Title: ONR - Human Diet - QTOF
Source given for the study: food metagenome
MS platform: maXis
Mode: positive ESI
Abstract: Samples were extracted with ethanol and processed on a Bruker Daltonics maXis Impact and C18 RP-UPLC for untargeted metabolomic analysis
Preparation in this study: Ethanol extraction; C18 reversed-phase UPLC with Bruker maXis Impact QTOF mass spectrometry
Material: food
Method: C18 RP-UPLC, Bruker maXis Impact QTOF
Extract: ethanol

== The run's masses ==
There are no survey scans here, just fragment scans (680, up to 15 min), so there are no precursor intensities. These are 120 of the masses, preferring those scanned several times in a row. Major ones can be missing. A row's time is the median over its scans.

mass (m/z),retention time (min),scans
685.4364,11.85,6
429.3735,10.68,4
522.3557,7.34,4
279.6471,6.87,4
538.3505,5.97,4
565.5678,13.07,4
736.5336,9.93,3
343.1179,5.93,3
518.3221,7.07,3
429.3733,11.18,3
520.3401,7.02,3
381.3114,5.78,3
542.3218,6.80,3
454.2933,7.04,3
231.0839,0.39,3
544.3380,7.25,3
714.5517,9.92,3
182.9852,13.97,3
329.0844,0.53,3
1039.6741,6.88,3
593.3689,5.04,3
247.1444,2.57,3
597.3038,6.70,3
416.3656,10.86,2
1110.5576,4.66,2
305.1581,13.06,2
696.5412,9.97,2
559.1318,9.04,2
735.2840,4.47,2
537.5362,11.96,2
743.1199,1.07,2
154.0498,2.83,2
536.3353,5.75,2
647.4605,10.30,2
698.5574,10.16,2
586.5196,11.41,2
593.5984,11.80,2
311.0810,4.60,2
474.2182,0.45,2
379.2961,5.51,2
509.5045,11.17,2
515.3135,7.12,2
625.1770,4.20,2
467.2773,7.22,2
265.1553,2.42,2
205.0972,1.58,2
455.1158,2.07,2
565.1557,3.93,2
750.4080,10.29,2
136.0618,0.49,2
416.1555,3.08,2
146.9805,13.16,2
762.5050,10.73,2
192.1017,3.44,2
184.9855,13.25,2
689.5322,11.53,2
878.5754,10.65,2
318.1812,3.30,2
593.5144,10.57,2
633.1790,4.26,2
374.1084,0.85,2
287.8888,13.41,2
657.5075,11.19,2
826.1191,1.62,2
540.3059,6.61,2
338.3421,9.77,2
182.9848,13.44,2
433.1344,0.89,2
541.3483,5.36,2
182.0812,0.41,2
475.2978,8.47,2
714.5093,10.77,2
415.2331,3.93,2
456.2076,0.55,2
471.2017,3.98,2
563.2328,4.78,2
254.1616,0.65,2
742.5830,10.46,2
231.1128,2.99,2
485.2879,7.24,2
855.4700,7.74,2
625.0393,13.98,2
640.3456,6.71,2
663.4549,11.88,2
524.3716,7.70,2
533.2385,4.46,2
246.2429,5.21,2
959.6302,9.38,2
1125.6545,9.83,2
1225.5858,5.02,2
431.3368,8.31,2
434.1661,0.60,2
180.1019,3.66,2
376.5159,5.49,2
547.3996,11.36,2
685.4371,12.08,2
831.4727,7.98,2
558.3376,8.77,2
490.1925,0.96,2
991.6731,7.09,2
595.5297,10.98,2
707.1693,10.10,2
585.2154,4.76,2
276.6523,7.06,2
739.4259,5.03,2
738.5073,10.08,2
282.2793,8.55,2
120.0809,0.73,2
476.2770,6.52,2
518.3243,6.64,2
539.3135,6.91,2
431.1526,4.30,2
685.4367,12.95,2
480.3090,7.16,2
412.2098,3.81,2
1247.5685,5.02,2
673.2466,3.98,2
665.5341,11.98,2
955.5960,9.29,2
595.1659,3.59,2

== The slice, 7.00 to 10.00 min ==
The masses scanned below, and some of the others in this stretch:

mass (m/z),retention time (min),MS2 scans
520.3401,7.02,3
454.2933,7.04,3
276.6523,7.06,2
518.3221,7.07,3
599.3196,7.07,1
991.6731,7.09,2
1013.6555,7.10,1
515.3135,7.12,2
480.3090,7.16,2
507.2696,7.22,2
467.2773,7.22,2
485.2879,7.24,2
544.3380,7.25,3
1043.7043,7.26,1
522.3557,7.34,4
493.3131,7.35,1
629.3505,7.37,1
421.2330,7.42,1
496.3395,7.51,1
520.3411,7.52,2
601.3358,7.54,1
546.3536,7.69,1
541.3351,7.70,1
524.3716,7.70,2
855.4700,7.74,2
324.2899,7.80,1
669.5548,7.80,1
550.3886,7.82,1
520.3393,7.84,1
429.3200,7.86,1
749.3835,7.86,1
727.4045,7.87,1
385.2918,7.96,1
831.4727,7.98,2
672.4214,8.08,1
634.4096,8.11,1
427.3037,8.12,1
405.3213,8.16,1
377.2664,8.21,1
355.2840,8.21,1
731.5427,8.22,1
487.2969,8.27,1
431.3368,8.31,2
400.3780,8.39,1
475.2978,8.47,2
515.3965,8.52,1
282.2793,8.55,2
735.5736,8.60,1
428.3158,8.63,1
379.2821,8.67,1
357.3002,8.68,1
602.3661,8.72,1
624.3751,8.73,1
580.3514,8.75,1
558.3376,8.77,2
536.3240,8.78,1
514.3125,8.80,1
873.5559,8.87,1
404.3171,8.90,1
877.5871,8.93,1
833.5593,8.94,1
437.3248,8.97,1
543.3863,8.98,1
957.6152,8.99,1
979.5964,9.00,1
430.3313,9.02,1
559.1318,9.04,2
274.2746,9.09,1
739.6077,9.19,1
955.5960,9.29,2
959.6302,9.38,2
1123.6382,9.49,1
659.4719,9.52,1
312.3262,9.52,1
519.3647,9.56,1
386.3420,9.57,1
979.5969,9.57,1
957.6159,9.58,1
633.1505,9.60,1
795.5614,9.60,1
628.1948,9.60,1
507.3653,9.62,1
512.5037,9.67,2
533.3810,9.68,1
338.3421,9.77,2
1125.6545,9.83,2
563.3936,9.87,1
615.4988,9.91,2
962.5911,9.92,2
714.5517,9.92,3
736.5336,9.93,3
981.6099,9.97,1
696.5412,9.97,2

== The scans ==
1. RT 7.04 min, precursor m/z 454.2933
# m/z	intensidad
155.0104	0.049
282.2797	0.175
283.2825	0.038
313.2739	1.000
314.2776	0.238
Assigned product ions: 313.2739 C19H37O3+, 282.2797 C18H36NO+, 155.0104 C3H8O5P+. Lipid: LPE 16:0 (C21H44NO7P, [M+H]+). Branching and the place of the chain on the backbone are not determined.

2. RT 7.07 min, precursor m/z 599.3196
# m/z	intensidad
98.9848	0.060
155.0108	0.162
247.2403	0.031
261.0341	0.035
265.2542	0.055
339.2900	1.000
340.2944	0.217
Peaks explained: 339.2900 C21H39O3+, 155.0108 C3H8O5P+, 98.9848 H4O4P+. Ion C27H52O12P+, likely [M+H]+ of C27H51O12P; structure open. Estimated probability 0.99. Likely class: Glycerophospholipids.

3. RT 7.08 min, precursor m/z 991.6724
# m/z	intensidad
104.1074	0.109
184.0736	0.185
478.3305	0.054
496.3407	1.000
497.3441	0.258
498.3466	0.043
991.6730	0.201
Assigned ions: 184.0736 C5H15NO4P+, 104.1074 C5H14NO+. The ion is C48H101N2O14P2+. Estimated probability 0.98.

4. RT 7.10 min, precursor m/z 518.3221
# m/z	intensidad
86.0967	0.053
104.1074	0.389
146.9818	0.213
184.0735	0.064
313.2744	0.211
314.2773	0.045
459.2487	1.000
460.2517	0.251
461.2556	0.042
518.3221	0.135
Peaks explained: 459.2487 C21H41NaO7P+, 104.1074 C5H14NO+. [M+Na]+ of C24H50NO7P. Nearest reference: LPC 16:0; the fit is partial.

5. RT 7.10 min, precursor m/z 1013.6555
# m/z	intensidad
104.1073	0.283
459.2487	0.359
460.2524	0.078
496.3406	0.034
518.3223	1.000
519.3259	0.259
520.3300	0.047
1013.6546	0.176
Comes out with scan 4, and the two masses fit one molecule, C24H50NO7P, as [M+Na]+ there and [2M+Na]+ here. The ion is then C48H100N2NaO14P2+.

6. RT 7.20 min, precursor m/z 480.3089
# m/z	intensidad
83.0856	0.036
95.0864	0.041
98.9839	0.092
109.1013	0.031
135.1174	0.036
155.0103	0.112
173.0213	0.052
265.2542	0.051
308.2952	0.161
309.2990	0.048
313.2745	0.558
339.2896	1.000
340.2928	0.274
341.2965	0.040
Fragments: 339.2896 C21H39O3+, 313.2745 C19H37O3+, 308.2952 C20H38NO+, 155.0103 C3H8O5P+. LPE 18:1, C23H46NO7P, [M+H]+; lysophosphatidylethanolamine by its class-specific fragments.

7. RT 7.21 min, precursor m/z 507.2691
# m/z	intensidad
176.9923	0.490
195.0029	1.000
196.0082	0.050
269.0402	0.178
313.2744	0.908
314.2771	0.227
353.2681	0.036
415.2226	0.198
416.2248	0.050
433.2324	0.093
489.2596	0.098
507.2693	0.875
Assigned product ions: 313.2744 C19H37O3+, 195.0029 C3H9NaO6P+. [M+Na]+ of LPG 16:0, C22H45O9P. Estimated probability 0.91.

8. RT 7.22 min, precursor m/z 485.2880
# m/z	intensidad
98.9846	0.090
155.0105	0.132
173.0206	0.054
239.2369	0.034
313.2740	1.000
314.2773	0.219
Appears at about the same time as scan 7, and the two masses fit one molecule, C22H45O9P, as [M+Na]+ there and [M+H]+ here. Peaks explained: 313.2740 C19H37O3+, 239.2369 C16H31O+, 173.0206 C3H10O6P+, 155.0105 C3H8O5P+. C22H45O9P, seen as [M+H]+: LPG 16:0.

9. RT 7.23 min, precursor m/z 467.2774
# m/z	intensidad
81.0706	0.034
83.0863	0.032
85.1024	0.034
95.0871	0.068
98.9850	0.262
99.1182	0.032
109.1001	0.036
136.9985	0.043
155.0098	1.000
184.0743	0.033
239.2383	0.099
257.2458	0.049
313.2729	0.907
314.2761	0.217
Peaks explained: 313.2729 C19H37O3+, 155.0098 C3H8O5P+, 98.9850 H4O4P+. The ion is C22H44O8P+. Estimated probability 0.95.

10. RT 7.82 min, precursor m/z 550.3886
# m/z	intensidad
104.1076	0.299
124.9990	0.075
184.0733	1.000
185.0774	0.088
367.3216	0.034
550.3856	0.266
Peaks explained: 184.0733 C5H15NO4P+, 124.9990 C2H6O4P+, 104.1076 C5H14NO+. Fragments are those of a lysophosphatidylcholine. Mass fits LPC 20:1, C28H56NO7P, as [M+H]+.

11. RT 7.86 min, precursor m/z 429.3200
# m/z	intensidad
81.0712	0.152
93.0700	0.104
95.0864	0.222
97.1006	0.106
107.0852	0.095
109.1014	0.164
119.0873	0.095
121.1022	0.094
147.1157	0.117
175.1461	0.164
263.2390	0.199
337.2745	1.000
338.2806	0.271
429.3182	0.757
Small ions: 109.1014 C8H13+, 107.0852 C8H11+, 97.1006 C7H13+, 93.0700 C7H9+. Formula candidates: C24H45O6+, score 0.19.

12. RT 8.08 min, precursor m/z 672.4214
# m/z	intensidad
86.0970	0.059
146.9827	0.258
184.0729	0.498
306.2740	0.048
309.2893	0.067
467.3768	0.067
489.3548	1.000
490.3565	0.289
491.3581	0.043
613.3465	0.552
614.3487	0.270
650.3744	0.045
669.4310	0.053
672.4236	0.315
Peaks explained: 613.3465 C30H55NaO9P+, 489.3548 C28H50NaO5+, 146.9827 C2H5NaO4P+, 86.0970 C5H12N+. [M+Na]+ of PC 25:1;O, C33H64NO9P. Estimated probability 0.98.

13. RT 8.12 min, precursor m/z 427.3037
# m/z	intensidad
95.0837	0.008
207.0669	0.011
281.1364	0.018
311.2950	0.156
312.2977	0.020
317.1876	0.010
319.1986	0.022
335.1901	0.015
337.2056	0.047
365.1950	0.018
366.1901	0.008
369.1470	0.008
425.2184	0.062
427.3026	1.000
The ion is C22H44NaO6+. Another ion of the same compound would help confirm this.

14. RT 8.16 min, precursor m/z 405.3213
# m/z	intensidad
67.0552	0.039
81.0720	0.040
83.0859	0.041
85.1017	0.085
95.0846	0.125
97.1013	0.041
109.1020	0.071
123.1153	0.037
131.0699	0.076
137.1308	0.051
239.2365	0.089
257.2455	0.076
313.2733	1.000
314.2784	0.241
Fragments: 313.2733 C19H37O3+, 239.2365 C16H31O+, 131.0699 C6H11O3+, 109.1020 C8H13+, 85.1017 C6H13+, 83.0859 C6H11+. [M+H]+ of C22H44O6; a weak lead is [3-(2,3-dihydroxypropoxy)-2-hydroxypropyl] hexadecanoate, CCCCCCCCCCCCCCCC(=O)OCC(O)COCC(O)CO or something close to it. Estimated probability 0.51. Likely class: Glycerolipids.
Structure candidates for C22H44O6 [M+H]+, most likely first:
[3-(2,3-dihydroxypropoxy)-2-hydroxypropyl] hexadecanoate, CCCCCCCCCCCCCCCC(=O)OCC(O)COCC(O)CO, p=29%
CCCCCCCCCCCCCCCC(=O)OC(CO)COCC(O)CO (in silico), p=3%
not listed, p=68%

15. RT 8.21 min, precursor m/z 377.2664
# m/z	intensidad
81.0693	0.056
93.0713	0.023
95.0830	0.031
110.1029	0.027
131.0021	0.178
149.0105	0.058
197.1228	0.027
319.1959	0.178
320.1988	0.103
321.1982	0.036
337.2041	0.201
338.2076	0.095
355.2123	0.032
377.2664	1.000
The ion is C21H38NaO4+. Another ion of the same compound would help confirm this.

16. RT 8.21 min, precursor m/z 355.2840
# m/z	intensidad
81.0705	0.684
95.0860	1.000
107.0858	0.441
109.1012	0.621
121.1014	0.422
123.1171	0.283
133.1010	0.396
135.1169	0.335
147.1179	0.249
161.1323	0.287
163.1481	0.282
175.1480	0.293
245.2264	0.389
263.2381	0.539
Assigned product ions: 263.2381 C18H31O+, 121.1014 C9H13+, 109.1012 C8H13+, 107.0858 C8H11+, 95.0860 C7H11+, 81.0705 C6H9+. Ion C21H39O4+, likely [M+H]+ of C21H38O4; structure open. Estimated probability 0.95.

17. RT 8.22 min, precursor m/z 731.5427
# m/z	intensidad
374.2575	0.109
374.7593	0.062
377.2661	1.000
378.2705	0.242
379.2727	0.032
Comes out with scan 16, and the two masses fit one molecule, C21H38O4, as [M+H]+ there and [2M+Na]+ here. The ion is then C42H76NaO8+.

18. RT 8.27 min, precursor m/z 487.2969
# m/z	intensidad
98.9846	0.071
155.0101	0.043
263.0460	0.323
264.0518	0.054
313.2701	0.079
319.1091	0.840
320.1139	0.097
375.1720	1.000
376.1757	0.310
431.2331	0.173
Tentatively CC(C)(C)c1cc2c(c(C(C)(C)C)c1)OP(=O)(O)Oc1c(cc(C(C)(C)C)cc1C(C)(C)C)C2 (C29H43O4P, [M+H]+). Estimated probability 0.53.
Structure candidates for C29H43O4P [M+H]+, most likely first:
CC(C)(C)c1cc2c(c(C(C)(C)C)c1)OP(=O)(O)Oc1c(cc(C(C)(C)C)cc1C(C)(C)C)C2, p=53%
CC(C)(C)c1ccc2c(C(C)(C)C)c1Cc1c(C(C)(C)C)ccc(c1C(C)(C)C)OP(=O)(O)O2, p=4%
COP1(=O)Oc2c(cc(C(C)(C)C)cc2C(C)(C)C)-c2cc(C(C)(C)C)cc(C(C)(C)C)c2O1, p=4%
CC(C)(C)c1cc2c(c(C(C)(C)C)c1)Cc1c(cc(C(C)(C)C)cc1C(C)(C)C)OP(=O)(O)O2, p=4%
not listed, p=35%

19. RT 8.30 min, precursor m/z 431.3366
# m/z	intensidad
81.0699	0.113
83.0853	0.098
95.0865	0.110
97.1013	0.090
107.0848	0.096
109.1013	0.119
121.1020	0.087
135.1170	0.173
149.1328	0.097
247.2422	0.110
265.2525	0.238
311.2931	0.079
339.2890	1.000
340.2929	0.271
Ion C24H47O6+, likely [M+H]+ of C24H46O6; structure open. Estimated probability 0.99.
Structure candidates for C24H46O6 [M+H]+, most likely first:
Diglyceryl monooleate, CCCCCCCCC=CCCCCCCCC(=O)OCC(O)COCC(O)CO, p=18%
[2-(2,3-dihydroxypropoxy)-3-hydroxypropyl] octadec-9-enoate, CCCCCCCCC=CCCCCCCCC(=O)OCC(CO)OCC(O)CO, p=15%
CCCCCCCCC=CCCCCCCCC(=O)OC(CO)COCC(O)CO, p=10%
not listed, p=57%

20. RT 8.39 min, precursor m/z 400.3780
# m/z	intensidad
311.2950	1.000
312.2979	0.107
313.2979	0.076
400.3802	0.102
[M]+ of C24H50NO3; a weak lead is 2-hydroxyethyl-dimethyl-(2-octadecanoyloxyethyl)azanium, CCCCCCCCCCCCCCCCCC(=O)OCC[N+](C)(C)CCO or something close to it. Estimated probability 0.59.

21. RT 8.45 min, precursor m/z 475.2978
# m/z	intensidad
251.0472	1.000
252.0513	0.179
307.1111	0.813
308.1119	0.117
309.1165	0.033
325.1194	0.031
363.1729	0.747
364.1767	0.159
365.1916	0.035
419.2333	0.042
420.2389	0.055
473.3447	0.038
Ion C28H44O4P+, likely [M+H]+ of C28H43O4P; structure open. Estimated probability 0.90.

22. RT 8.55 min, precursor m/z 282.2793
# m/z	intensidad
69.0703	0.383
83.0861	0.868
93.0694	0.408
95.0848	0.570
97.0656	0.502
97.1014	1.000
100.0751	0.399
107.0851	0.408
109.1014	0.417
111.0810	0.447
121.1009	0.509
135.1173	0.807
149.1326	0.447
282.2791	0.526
Tentatively the lipid FA 18:1 amide (C18H35NO, [M+H]+). Estimated probability 0.51.

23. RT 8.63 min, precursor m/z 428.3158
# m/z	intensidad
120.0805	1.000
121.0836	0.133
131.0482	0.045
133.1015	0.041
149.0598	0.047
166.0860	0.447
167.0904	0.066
Fragments: 166.0860 C9H12NO2+, 120.0805 C8H10N+. [M+H]+ of FA 18:2 amide of phenylalanine, C27H41NO3; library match, given at the level the spectrum supports.

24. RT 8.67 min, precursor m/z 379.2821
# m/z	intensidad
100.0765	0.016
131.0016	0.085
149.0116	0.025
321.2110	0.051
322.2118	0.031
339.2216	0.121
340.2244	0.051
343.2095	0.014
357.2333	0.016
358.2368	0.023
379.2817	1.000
The ion is C21H40NaO4+. Another ion of the same compound would help confirm this.

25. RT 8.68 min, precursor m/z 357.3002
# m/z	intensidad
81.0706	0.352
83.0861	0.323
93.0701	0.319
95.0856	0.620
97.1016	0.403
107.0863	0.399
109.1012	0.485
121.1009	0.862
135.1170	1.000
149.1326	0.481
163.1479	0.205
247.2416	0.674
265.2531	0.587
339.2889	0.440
Fragment formulas: 135.1170 C10H15+, 121.1009 C9H13+. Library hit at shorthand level: MG 18:1 | C21H40O4 | [M+H]+.

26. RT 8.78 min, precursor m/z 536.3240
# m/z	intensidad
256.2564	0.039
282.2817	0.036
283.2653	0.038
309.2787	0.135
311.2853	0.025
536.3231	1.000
Tentative composition C30H42N5O4+.

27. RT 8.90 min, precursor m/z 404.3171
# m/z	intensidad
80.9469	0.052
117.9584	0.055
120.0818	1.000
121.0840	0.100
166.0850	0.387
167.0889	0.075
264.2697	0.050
[M+H]+ of C25H41NO3; a weak lead is Phe-C16:0, CCCCCCCCCCCCCCCC(=O)NC(Cc1ccccc1)C(=O)O or something close to it. A better scan would help confirm this. Estimated probability 0.54.

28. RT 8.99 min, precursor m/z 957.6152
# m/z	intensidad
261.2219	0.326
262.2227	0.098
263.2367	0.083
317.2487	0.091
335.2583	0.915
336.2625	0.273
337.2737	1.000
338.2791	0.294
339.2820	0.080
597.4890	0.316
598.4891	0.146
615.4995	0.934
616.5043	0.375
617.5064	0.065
Not annotated.

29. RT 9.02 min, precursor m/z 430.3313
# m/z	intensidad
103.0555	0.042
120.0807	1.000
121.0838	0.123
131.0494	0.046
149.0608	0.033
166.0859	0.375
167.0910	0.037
Assigned product ions: 166.0859 C9H12NO2+, 120.0807 C8H10N+. Ion C27H44NO3+, likely [M+H]+ of C27H43NO3; structure open. Estimated probability 1.00. Likely class: Carboxylic acids and derivatives.

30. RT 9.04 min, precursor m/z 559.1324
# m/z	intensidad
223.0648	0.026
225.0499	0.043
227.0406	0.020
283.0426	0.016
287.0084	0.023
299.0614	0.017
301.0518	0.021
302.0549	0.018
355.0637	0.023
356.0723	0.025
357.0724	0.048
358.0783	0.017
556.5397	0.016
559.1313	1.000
Likely siloxane background ion. A better scan would help confirm this. Estimated probability 0.93.

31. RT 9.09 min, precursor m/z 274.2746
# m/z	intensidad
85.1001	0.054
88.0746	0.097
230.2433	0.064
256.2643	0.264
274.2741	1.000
Ion C16H36NO2+, likely [M+H]+ of C16H35NO2; structure open. Estimated probability 0.95.
Structure candidates for C16H35NO2 [M+H]+, most likely first:
Lauryldiethanolamine, CCCCCCCCCCCCN(CCO)CCO, p=44%
not listed, p=56%

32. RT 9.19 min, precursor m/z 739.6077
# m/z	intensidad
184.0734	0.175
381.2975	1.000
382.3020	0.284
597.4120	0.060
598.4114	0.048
Tentative composition C42H84NaO8+. A better scan would help confirm this. Estimated probability 0.86.

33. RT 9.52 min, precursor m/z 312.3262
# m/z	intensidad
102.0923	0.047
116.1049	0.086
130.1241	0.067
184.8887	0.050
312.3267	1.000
Ion C20H42NO+, likely [M+H]+ of C20H41NO; structure open.

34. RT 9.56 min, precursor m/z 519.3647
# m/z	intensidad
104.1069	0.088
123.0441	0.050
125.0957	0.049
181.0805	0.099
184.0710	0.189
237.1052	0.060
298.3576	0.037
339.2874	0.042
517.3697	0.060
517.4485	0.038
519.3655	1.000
Small ions: 123.0441 C7H7O2+, 104.1069 C5H14NO+. Often a marker: 104.1069 (choline); isomers are possible.

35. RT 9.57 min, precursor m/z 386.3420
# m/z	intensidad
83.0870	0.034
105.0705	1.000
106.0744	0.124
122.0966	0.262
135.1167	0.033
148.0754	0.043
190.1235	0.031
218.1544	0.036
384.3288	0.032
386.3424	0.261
Fragments: 148.0754 C9H10NO+, 122.0966 C8H12N+, 105.0705 C8H9+. Tentatively the lipid FA 18:1 amide of phenethylamine (C26H43NO, [M+H]+). Estimated probability 0.52.

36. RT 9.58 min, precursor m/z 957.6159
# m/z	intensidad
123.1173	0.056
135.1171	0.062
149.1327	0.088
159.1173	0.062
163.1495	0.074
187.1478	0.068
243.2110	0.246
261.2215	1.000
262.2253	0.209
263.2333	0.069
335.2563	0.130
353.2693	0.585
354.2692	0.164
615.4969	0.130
Small ions: 159.1173 C12H15+, 149.1327 C11H17+, 135.1171 C10H15+, 123.1173 C9H15+.

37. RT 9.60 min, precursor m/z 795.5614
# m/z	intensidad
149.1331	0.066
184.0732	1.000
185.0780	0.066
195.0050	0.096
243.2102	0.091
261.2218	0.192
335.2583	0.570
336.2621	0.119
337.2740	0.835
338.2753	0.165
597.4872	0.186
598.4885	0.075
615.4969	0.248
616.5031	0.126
Losses from the precursor: C6H12O6 to 615.4969. Small ions: 149.1331 C11H17+.

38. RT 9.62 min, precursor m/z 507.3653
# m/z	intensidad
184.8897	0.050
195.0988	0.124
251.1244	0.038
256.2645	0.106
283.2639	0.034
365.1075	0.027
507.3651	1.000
Assigned product ions: 283.2639 C18H35O2+, 195.0988 C9H16NaO3+. Tentative composition C28H52NaO6+.

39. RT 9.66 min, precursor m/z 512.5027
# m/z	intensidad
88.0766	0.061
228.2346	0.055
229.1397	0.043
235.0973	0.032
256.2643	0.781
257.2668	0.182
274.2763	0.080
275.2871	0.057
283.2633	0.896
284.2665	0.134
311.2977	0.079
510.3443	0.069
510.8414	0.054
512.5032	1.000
The ion is C32H66NO3+. A better scan would help confirm this. Estimated probability 0.94.

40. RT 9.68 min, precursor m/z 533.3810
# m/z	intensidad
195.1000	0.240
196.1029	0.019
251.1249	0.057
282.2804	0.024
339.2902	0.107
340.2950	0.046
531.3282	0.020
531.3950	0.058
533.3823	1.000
Peaks explained: 339.2902 C21H39O3+, 251.1249 C12H20NaO4+, 195.1000 C9H16NaO3+. Ion C30H54NaO6+, likely [M+Na]+ of C30H54O6; structure open. Estimated probability 0.84. Likely class: Glycerolipids.

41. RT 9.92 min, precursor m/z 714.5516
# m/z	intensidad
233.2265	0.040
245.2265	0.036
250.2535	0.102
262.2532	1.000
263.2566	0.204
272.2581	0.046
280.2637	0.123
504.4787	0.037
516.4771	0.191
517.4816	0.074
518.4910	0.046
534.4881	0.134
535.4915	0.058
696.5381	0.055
Losses from the precursor: C6H12O6 to 534.4881. Fragment formulas: 534.4881 C34H64NO3+, 516.4771 C34H62NO2+, 262.2532 C18H32N+. Tentatively the lipid HexCer 34:2;O3 (C40H75NO9, [M+H]+). Estimated probability 0.53.

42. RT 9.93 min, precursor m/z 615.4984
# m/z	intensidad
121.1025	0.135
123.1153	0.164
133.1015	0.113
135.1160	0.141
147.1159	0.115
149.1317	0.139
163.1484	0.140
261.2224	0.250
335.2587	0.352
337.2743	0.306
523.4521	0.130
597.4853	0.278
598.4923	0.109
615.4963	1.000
Assigned product ions: 337.2743 C21H37O3+, 335.2587 C21H35O3+, 261.2224 C18H29O+. Tentative composition C39H67O5+.

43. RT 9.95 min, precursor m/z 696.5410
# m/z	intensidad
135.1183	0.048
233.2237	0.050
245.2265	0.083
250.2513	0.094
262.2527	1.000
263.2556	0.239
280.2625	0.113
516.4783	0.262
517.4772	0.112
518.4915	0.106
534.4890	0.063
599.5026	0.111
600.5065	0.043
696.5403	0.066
Appears at about the same time as scan 41, and together they fit one molecule, C40H75NO9, as [M+H]+ there and [M+H-H2O]+ here. So this ion is probably C40H74NO8+.

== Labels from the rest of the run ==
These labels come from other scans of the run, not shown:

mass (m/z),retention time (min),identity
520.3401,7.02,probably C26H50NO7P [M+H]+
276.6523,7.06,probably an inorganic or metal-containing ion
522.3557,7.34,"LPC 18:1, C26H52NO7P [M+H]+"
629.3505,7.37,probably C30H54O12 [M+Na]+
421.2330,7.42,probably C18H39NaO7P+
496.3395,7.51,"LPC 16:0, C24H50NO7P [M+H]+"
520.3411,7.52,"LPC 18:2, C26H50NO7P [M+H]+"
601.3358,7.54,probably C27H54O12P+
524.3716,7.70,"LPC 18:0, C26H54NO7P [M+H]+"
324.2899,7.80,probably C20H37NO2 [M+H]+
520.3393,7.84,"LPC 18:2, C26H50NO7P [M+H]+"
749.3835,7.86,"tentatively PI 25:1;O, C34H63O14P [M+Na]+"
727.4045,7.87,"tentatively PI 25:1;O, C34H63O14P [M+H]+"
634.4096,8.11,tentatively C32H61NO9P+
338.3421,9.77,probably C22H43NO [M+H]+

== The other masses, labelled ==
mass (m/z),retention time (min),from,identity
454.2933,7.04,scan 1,"LPE 16:0, C21H44NO7P [M+H]+"
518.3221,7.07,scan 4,"tentatively LPC 16:0 or an isomer, C24H50NO7P [M+Na]+"
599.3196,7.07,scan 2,probably C27H51O12P [M+H]+
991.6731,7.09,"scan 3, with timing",probably [2M+H]+ of the molecule that gives 518.3221 (tentatively LPC 16:0 or an isomer)
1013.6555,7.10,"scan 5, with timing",probably [2M+Na]+ of the molecule that gives 518.3221 (tentatively LPC 16:0 or an isomer)
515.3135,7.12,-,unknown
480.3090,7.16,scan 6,"LPE 18:1, C23H46NO7P [M+H]+"
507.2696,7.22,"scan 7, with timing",probably [M+Na]+ of the molecule that gives 485.2879 (putatively LPG 16:0)
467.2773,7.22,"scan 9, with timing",probably [M+H-H2O]+ of the molecule that gives 485.2879 (putatively LPG 16:0)
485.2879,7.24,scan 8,"putatively LPG 16:0, C22H45O9P [M+H]+"
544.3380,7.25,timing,probably [M+Na]+ of the molecule that gives 522.3557 (LPC 18:1)
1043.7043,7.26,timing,probably [2M+H]+ of the molecule that gives 522.3557 (LPC 18:1)
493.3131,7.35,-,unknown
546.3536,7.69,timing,probably [M+Na]+ of the molecule that gives 524.3716 (LPC 18:0)
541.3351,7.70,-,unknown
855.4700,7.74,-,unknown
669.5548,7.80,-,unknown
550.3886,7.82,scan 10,"LPC 20:1, C28H56NO7P [M+H]+"
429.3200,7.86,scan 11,unknown
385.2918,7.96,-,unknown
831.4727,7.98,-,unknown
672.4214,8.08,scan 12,"PC 25:1;O, C33H64NO9P [M+Na]+"
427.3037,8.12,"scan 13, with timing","probably [M+Na]+ of the molecule that gives 405.3213 (C22H44O6), usually a lab contaminant"
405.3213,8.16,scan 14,"tentatively [3-(2,3-dihydroxypropoxy)-2-hydroxypropyl] hexadecanoate or an isomer, C22H44O6 [M+H]+, usually a lab contaminant"
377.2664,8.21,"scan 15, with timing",probably [M+Na]+ of the molecule that gives 355.2840 (C21H38O4)
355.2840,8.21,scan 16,probably C21H38O4 [M+H]+
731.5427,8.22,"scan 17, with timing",probably [2M+Na]+ of the molecule that gives 355.2840 (C21H38O4)
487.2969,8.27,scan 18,"tentatively CC(C)(C)c1cc2c(c(C(C)(C)C)c1)OP(=O)(O)Oc1c(cc(C(C)(C)C)cc1C(C)(C)C)C2, C29H43O4P [M+H]+, usually a lab contaminant"
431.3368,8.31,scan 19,probably C24H46O6 [M+H]+
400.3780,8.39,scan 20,"tentatively 2-hydroxyethyl-dimethyl-(2-octadecanoyloxyethyl)azanium or an isomer, C24H50NO3 [M]+, usually a lab contaminant"
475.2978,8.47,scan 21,probably C28H43O4P [M+H]+
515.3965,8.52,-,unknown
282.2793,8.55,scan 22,"tentatively FA 18:1 amide, C18H35NO [M+H]+, usually a lab contaminant"
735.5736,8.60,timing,probably [2M+Na]+ of the molecule that gives 357.3002 (putatively MG 18:1)
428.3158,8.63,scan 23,"putatively FA 18:2 amide of phenylalanine, C27H41NO3 [M+H]+"
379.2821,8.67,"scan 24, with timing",probably [M+Na]+ of the molecule that gives 357.3002 (putatively MG 18:1)
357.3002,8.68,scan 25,"putatively MG 18:1, C21H40O4 [M+H]+"
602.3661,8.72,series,"probably a PEG-type polymer or detergent, in a series with steps of C2H4O"
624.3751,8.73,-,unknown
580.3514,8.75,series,"probably a PEG-type polymer or detergent, in a series with steps of C2H4O"
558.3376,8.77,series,"probably a PEG-type polymer or detergent, in a series with steps of C2H4O"
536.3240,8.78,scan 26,tentatively C30H42N5O4+
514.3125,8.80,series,"probably a PEG-type polymer or detergent, in a series with steps of C2H4O"
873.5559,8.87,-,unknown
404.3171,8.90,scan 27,"tentatively Phe-C16:0 or an isomer, C25H41NO3 [M+H]+"
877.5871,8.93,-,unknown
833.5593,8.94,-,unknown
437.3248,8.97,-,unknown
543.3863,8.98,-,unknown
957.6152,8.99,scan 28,unknown
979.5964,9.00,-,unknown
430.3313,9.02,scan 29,probably C27H43NO3 [M+H]+
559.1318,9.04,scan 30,probably a siloxane background ion
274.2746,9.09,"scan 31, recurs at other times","probably C16H35NO2 [M+H]+ (perhaps background, or a peak's tail)"
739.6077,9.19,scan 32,tentatively C42H84NaO8+
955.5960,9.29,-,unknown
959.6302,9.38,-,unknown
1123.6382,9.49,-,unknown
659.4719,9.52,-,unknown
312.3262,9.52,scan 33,probably C20H41NO [M+H]+
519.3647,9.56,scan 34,unknown
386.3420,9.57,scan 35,"tentatively FA 18:1 amide of phenethylamine, C26H43NO [M+H]+"
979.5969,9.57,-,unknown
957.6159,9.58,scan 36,unknown
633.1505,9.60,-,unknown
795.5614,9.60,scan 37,unknown
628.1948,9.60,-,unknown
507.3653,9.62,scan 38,tentatively C28H52NaO6+
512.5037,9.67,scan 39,probably C32H66NO3+
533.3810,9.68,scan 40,probably C30H54O6 [M+Na]+
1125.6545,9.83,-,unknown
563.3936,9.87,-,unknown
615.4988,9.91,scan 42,tentatively C39H67O5+
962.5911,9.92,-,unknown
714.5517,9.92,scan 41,"tentatively HexCer 34:2;O3, C40H75NO9 [M+H]+"
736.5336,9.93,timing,probably [M+Na]+ of the molecule that gives 714.5517 (tentatively HexCer 34:2;O3)
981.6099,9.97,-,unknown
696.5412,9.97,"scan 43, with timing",probably [M+H-H2O]+ of the molecule that gives 714.5517 (tentatively HexCer 34:2;O3)

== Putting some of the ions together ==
- At 7.07 min, 3 masses probably come from one molecule, tentatively LPC 16:0 or an isomer (C24H50NO7P): 518.3221 [M+Na]+, 991.6731 [2M+H]+ and 1013.6555 [2M+Na]+.
- At 7.24 min, 3 masses probably come from one molecule, putatively LPG 16:0 (C22H45O9P): 485.2879 [M+H]+, 507.2696 [M+Na]+ and 467.2773 [M+H-H2O]+.
- At 7.34 min, 3 masses probably come from one molecule, LPC 18:1 (C26H52NO7P): 522.3557 [M+H]+, 544.3380 [M+Na]+ and 1043.7043 [2M+H]+.
- At 7.70 min, 2 masses probably come from one molecule, LPC 18:0 (C26H54NO7P): 524.3716 [M+H]+ and 546.3536 [M+Na]+.
- At 8.16 min, 2 masses probably come from one molecule, tentatively [3-(2,3-dihydroxypropoxy)-2-hydroxypropyl] hexadecanoate or an isomer (C22H44O6), usually a lab contaminant: 405.3213 [M+H]+ and 427.3037 [M+Na]+.
- At 8.21 min, 3 masses probably come from one molecule, C21H38O4: 355.2840 [M+H]+, 377.2664 [M+Na]+ and 731.5427 [2M+Na]+.
- At 8.68 min, 3 masses probably come from one molecule, putatively MG 18:1 (C21H40O4): 357.3002 [M+H]+, 379.2821 [M+Na]+ and 735.5736 [2M+Na]+.
- At 9.92 min, 3 masses probably come from one molecule, tentatively HexCer 34:2;O3 (C40H75NO9): 714.5517 [M+H]+, 736.5336 [M+Na]+ and 696.5412 [M+H-H2O]+.